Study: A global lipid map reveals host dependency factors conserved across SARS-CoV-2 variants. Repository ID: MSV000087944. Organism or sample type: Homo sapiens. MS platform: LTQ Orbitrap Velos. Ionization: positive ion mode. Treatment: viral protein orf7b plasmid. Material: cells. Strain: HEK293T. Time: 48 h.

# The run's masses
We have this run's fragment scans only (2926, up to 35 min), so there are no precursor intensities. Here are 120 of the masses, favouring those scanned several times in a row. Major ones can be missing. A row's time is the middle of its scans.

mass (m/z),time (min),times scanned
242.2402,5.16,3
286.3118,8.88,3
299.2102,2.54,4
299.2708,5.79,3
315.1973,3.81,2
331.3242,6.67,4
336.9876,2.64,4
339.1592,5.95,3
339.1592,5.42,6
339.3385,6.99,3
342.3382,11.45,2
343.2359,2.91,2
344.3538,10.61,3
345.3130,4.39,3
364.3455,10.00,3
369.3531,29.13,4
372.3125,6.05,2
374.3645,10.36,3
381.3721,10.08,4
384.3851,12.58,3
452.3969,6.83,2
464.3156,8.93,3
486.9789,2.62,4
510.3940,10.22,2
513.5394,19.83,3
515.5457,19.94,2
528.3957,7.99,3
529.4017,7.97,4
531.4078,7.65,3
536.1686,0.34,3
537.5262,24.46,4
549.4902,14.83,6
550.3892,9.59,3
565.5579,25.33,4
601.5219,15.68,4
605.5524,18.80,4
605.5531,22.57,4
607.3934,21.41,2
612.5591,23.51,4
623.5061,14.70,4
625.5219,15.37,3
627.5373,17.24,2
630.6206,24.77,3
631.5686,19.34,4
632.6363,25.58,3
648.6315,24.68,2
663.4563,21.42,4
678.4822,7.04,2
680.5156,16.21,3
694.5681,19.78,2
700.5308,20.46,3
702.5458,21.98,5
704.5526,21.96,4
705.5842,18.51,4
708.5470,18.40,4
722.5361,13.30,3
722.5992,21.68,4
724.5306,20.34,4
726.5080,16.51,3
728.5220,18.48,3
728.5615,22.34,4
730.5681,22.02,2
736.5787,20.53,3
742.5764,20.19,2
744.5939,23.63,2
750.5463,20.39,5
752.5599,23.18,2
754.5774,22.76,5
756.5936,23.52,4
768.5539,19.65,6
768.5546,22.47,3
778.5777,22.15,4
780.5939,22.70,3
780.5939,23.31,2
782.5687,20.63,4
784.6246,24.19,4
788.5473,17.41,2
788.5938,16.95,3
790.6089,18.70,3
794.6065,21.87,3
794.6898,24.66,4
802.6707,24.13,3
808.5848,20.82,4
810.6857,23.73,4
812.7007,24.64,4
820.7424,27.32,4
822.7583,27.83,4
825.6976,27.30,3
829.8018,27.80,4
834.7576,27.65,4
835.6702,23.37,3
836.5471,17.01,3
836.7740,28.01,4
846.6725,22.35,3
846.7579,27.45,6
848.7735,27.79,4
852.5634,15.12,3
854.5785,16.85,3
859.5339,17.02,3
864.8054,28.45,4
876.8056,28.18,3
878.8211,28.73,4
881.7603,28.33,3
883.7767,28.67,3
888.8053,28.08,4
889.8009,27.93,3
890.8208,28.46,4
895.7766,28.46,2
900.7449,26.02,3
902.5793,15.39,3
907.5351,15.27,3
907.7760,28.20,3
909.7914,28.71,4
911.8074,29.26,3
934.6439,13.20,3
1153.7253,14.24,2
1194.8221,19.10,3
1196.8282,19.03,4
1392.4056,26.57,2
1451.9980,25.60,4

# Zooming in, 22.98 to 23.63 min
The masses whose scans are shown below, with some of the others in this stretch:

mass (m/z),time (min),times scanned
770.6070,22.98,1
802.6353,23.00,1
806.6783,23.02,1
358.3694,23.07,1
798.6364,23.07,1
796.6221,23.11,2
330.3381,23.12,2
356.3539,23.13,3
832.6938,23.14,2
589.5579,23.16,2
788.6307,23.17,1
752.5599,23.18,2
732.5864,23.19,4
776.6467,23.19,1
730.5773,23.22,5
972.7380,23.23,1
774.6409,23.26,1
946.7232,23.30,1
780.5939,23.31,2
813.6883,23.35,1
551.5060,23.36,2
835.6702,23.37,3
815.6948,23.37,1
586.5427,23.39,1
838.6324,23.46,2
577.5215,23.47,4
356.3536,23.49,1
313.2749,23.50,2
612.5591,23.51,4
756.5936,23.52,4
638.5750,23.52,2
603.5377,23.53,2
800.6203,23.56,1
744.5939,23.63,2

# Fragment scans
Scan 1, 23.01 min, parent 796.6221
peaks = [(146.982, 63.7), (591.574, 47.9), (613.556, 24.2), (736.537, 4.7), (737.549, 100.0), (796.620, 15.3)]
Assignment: Best ion formula, uncertain: C44H88NNaO7P+. (p = 0.80).
Peak assignments:
  146.982: C2H5NaO4P+
  591.574: C39H75O3+
  737.549: C41H79NaO7P+
  796.620: C44H88NNaO7P+ precursor

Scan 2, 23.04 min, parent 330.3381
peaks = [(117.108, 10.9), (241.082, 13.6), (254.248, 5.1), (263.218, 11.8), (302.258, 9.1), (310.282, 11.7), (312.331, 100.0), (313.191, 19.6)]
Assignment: Best ion formula, uncertain: C20H44NO2+.

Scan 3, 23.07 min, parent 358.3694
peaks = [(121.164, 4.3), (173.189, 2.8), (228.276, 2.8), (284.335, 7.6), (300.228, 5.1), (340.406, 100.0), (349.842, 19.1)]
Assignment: Best ion formula, uncertain: C22H48NO2+. Some main peaks are unassigned, so the spectrum may be mixed.

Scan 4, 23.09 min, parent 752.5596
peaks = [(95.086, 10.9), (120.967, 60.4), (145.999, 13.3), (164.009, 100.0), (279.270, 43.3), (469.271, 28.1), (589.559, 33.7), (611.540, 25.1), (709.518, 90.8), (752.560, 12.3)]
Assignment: Best ion formula, uncertain: C41H80NNaO7P+. This scan alone may not settle the call. (p = 0.90).
Peak assignments:
  95.086: C7H11+
  145.999: C2H6NNaO3P+
  164.009: C2H8NNaO4P+
  279.270: C19H35O+
  469.271: C23H43NaO6P+
  589.559: C39H73O3+
  611.540: C39H72NaO3+
  709.518: C39H75NaO7P+
  752.560: C41H80NNaO7P+ precursor

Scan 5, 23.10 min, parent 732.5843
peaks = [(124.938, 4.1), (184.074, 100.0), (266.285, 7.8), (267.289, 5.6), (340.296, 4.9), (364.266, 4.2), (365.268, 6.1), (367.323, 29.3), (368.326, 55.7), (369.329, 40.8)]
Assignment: Best ion formula, uncertain: C41H81NO7P+. What was isolated is the M+2 isotope of that ion. (p = 0.70)

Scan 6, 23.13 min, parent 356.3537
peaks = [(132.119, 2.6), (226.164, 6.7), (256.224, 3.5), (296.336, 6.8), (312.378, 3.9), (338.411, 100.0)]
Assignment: The ion is C22H46NO2+. Some main peaks are unassigned, so the spectrum may be mixed.

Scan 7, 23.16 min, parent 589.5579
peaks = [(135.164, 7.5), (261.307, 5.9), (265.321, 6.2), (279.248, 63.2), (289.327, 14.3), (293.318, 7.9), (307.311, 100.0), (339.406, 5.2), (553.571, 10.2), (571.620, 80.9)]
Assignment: Best ion formula, uncertain: C39H73O3+. This scan alone may not settle the call. Some main peaks are unassigned, so the spectrum may be mixed.

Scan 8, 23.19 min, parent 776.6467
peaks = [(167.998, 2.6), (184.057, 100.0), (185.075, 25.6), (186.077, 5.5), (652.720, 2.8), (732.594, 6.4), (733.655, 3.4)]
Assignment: Best ion formula, uncertain: C44H89NO7P+. What was isolated is the M+2 isotope of that ion.

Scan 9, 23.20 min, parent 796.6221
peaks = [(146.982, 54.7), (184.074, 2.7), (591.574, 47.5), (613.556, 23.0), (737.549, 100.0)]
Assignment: Best ion formula, uncertain: C44H88NNaO7P+. (p = 0.80).
Peak assignments:
  146.982: C2H5NaO4P+
  591.574: C39H75O3+
  613.556: C39H74NaO3+
  737.549: C41H79NaO7P+

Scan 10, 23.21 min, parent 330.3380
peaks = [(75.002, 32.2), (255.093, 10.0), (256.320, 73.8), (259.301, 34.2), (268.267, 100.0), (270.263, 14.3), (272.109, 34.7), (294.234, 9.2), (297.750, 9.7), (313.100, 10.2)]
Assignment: Best ion formula, uncertain: C20H44NO2+. Some main peaks are unassigned, so the spectrum may be mixed.

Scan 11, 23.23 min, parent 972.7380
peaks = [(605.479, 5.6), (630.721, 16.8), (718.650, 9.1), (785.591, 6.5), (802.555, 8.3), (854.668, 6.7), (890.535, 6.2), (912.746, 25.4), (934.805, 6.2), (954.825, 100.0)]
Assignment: Best ion formula, uncertain: C54H102NO13+. This scan alone may not settle the call.

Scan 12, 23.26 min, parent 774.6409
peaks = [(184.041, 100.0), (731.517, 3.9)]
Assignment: Best ion formula, uncertain: C44H89NO7P+. This scan alone may not settle the call.

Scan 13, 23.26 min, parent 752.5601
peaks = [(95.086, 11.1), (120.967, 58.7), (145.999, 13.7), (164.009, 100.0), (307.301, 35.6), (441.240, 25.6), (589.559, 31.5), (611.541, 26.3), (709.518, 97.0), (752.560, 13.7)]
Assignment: Ion C41H80NNaO7P+, likely [M+Na]+ of C41H80NO7P; structure open. This scan alone may not settle the call. (p = 0.71).
Peak assignments:
  95.086: C7H11+
  145.999: C2H6NNaO3P+
  164.009: C2H8NNaO4P+
  307.301: C21H39O+
  441.240: C21H39NaO6P+
  589.559: C39H73O3+
  611.541: C39H72NaO3+
  709.518: C39H75NaO7P+
  752.560: C41H80NNaO7P+ precursor

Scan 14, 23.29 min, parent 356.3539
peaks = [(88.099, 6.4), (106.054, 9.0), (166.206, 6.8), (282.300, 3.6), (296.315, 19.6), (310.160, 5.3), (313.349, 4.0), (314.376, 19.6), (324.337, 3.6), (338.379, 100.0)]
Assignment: The ion is C22H46NO2+. Some main peaks are unassigned, so the spectrum may be mixed.

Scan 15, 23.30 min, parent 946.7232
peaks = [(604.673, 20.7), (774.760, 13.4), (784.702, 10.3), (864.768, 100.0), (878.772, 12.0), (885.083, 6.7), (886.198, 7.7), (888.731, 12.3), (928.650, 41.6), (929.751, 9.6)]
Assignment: Best ion formula, uncertain: C52H100NO13+. This scan alone may not settle the call. Some main peaks are unassigned, so the spectrum may be mixed.

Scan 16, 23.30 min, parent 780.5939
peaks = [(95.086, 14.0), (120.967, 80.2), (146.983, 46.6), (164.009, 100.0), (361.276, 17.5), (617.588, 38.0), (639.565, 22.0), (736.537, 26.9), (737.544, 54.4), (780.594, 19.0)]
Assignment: Best ion formula, uncertain: C45H83NO7P+.

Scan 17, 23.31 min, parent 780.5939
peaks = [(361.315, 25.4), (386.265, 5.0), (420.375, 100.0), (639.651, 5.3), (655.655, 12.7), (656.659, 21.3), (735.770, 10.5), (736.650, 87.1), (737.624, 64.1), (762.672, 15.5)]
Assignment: Tentatively the lipid PE 40:3 (C45H84NO8P, [M+H-H2O]+). Some main peaks are unassigned, so the spectrum may be mixed.

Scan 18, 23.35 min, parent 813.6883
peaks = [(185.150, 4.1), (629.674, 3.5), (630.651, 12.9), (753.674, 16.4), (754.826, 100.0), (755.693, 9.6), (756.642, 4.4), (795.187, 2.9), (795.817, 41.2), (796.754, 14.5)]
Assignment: Best ion formula, uncertain: C47H94N2O6P+. This scan alone may not settle the call. Some main peaks are unassigned, so the spectrum may be mixed.

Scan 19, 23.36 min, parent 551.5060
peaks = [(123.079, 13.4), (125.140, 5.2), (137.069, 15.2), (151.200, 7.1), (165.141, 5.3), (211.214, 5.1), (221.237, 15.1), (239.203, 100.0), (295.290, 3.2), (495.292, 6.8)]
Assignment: The ion is C35H67O4+. This scan alone may not settle the call. (p = 0.98).
Peak assignments:
  239.203: C15H27O2+

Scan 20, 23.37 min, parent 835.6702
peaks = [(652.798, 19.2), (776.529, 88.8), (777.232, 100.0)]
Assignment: The ion is C47H93N2NaO6P+. This scan alone may not settle the call. Some main peaks are unassigned, so the spectrum may be mixed.

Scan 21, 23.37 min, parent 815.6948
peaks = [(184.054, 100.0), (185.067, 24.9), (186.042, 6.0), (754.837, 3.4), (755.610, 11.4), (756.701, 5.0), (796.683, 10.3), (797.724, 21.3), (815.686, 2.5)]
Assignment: Best ion formula, uncertain: C47H94N2O6P+. What was isolated is the M+2 isotope of that ion. (p = 0.51)

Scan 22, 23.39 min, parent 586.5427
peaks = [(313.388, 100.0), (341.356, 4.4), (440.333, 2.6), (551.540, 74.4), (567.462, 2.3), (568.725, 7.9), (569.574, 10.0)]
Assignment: Best ion formula, uncertain: C35H72NO5+. This scan alone may not settle the call. Some main peaks are unassigned, so the spectrum may be mixed.

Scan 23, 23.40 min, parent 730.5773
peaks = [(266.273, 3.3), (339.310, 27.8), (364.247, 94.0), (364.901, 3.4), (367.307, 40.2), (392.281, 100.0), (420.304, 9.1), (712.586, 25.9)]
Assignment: Elutes with scan 13, and the two masses fit one molecule, C41H80NO7P, as [M+Na]+ there and [M+H]+ here. That would make the ion C41H81NO7P+.

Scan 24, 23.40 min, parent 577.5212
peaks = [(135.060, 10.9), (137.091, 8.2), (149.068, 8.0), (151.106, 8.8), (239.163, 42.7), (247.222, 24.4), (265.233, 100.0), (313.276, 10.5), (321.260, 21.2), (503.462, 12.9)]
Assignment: The ion is C37H69O4+. This scan alone may not settle the call. Some main peaks are unassigned, so the spectrum may be mixed.

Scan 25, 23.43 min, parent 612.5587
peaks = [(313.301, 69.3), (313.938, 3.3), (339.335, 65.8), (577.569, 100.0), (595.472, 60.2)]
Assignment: The ion is C37H74NO5+. This scan alone may not settle the call. Some main peaks are unassigned, so the spectrum may be mixed.

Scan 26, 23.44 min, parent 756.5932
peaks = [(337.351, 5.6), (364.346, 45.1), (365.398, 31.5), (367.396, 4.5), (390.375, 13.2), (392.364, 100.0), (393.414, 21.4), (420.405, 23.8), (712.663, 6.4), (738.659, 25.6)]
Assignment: The ion is C43H83NO7P+. This scan alone may not settle the call.

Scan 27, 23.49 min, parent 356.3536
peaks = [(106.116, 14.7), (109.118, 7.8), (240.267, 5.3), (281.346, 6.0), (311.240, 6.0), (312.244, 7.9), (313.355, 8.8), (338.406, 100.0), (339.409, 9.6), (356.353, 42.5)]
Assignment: Best ion formula, uncertain: C22H46NO2+. Some main peaks are unassigned, so the spectrum may be mixed.

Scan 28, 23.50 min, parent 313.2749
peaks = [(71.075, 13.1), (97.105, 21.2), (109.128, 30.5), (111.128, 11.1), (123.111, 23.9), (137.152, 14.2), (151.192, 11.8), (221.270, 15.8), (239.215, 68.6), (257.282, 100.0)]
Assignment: The ion is C19H37O3+. This scan alone may not settle the call. Some main peaks are unassigned, so the spectrum may be mixed.

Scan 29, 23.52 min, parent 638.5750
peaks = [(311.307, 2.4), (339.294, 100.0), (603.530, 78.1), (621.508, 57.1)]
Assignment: The ion is C39H76NO5+.

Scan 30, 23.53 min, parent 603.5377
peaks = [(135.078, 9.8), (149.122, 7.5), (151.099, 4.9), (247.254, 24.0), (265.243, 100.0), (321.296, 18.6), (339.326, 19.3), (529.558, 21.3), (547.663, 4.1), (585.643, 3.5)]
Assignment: Best ion formula, uncertain: C39H71O4+. Some main peaks are unassigned, so the spectrum may be mixed.

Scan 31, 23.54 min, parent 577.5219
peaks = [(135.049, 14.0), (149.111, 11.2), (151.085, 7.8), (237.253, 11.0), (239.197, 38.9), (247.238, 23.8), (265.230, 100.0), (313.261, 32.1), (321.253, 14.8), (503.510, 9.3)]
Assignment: The ion is C37H69O4+. This scan alone may not settle the call. Some main peaks are unassigned, so the spectrum may be mixed.

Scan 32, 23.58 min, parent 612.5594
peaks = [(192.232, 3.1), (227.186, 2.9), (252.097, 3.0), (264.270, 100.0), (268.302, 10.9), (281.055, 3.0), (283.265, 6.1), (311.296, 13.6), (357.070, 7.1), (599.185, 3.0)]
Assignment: The ion is C37H74NO5+. (p = 0.98). Class: Glycerolipids. This scan alone may not settle the call.
Peak assignments:
  264.270: C18H34N+
  283.265: C18H35O2+
  311.296: C20H39O2+

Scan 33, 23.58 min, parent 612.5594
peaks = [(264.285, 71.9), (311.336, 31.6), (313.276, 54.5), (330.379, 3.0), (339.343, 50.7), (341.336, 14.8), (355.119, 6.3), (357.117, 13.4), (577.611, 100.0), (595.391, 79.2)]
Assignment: Best ion formula, uncertain: C37H74NO5+. Some main peaks are unassigned, so the spectrum may be mixed.

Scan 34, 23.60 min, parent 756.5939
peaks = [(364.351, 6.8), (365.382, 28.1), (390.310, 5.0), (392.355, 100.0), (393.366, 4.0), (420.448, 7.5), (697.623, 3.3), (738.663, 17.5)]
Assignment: Best ion formula, uncertain: C43H83NO7P+. This scan alone may not settle the call. (p = 0.75).
Peak assignments:
  392.355: C25H46NO2+

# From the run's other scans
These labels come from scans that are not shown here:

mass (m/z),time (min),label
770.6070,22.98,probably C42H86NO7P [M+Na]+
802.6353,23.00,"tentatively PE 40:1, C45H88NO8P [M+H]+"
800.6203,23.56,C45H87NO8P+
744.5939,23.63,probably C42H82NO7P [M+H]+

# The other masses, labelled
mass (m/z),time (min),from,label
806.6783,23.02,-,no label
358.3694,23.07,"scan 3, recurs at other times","tentatively C22H48NO2+ (the spectrum may be mixed) (perhaps background, or a peak's tail)"
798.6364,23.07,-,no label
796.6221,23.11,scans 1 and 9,tentatively C44H88NNaO7P+
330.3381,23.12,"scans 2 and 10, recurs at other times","tentatively C20H44NO2+ (perhaps background, or a peak's tail)"
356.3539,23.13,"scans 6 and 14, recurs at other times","probably C22H46NO2+ (the spectrum may be mixed) (perhaps background, or a peak's tail)"
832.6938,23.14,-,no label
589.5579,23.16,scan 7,tentatively C39H73O3+ (the spectrum may be mixed)
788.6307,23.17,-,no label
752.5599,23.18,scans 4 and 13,probably C41H80NO7P [M+Na]+
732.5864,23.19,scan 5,perhaps an isotope peak of C41H81NO7P+
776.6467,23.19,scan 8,perhaps an isotope peak of C44H89NO7P+
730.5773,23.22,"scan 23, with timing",probably [M+H]+ of the molecule that gives 752.5599 (C41H80NO7P)
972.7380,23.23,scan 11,tentatively C54H102NO13+
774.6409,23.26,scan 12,tentatively C44H89NO7P+
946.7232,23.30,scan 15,tentatively C52H100NO13+ (the spectrum may be mixed)
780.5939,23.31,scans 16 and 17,"tentatively PE 40:3, C45H84NO8P [M+H-H2O]+ (the spectrum may be mixed)"
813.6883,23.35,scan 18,tentatively C47H94N2O6P+ (the spectrum may be mixed)
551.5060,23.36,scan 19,probably C35H67O4+
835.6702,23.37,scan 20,probably C47H93N2NaO6P+ (the spectrum may be mixed)
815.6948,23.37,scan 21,perhaps an isotope peak of C47H94N2O6P+
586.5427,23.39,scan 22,tentatively C35H72NO5+ (the spectrum may be mixed)
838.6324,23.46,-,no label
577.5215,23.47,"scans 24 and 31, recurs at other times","probably C37H69O4+ (the spectrum may be mixed) (perhaps background, or a peak's tail)"
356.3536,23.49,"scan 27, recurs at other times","tentatively C22H46NO2+ (the spectrum may be mixed) (perhaps background, or a peak's tail)"
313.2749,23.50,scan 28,probably C19H37O3+ (the spectrum may be mixed)
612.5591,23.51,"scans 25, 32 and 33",probably C37H74NO5+ (the spectrum may be mixed)
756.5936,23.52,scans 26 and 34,probably C43H83NO7P+
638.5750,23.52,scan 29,probably C39H76NO5+
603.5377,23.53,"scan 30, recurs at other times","tentatively C39H71O4+ (the spectrum may be mixed) (perhaps background, or a peak's tail)"

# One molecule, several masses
- At 23.18 min, 2 masses probably come from one molecule, C41H80NO7P: 752.5599 [M+Na]+ and 730.5773 [M+H]+.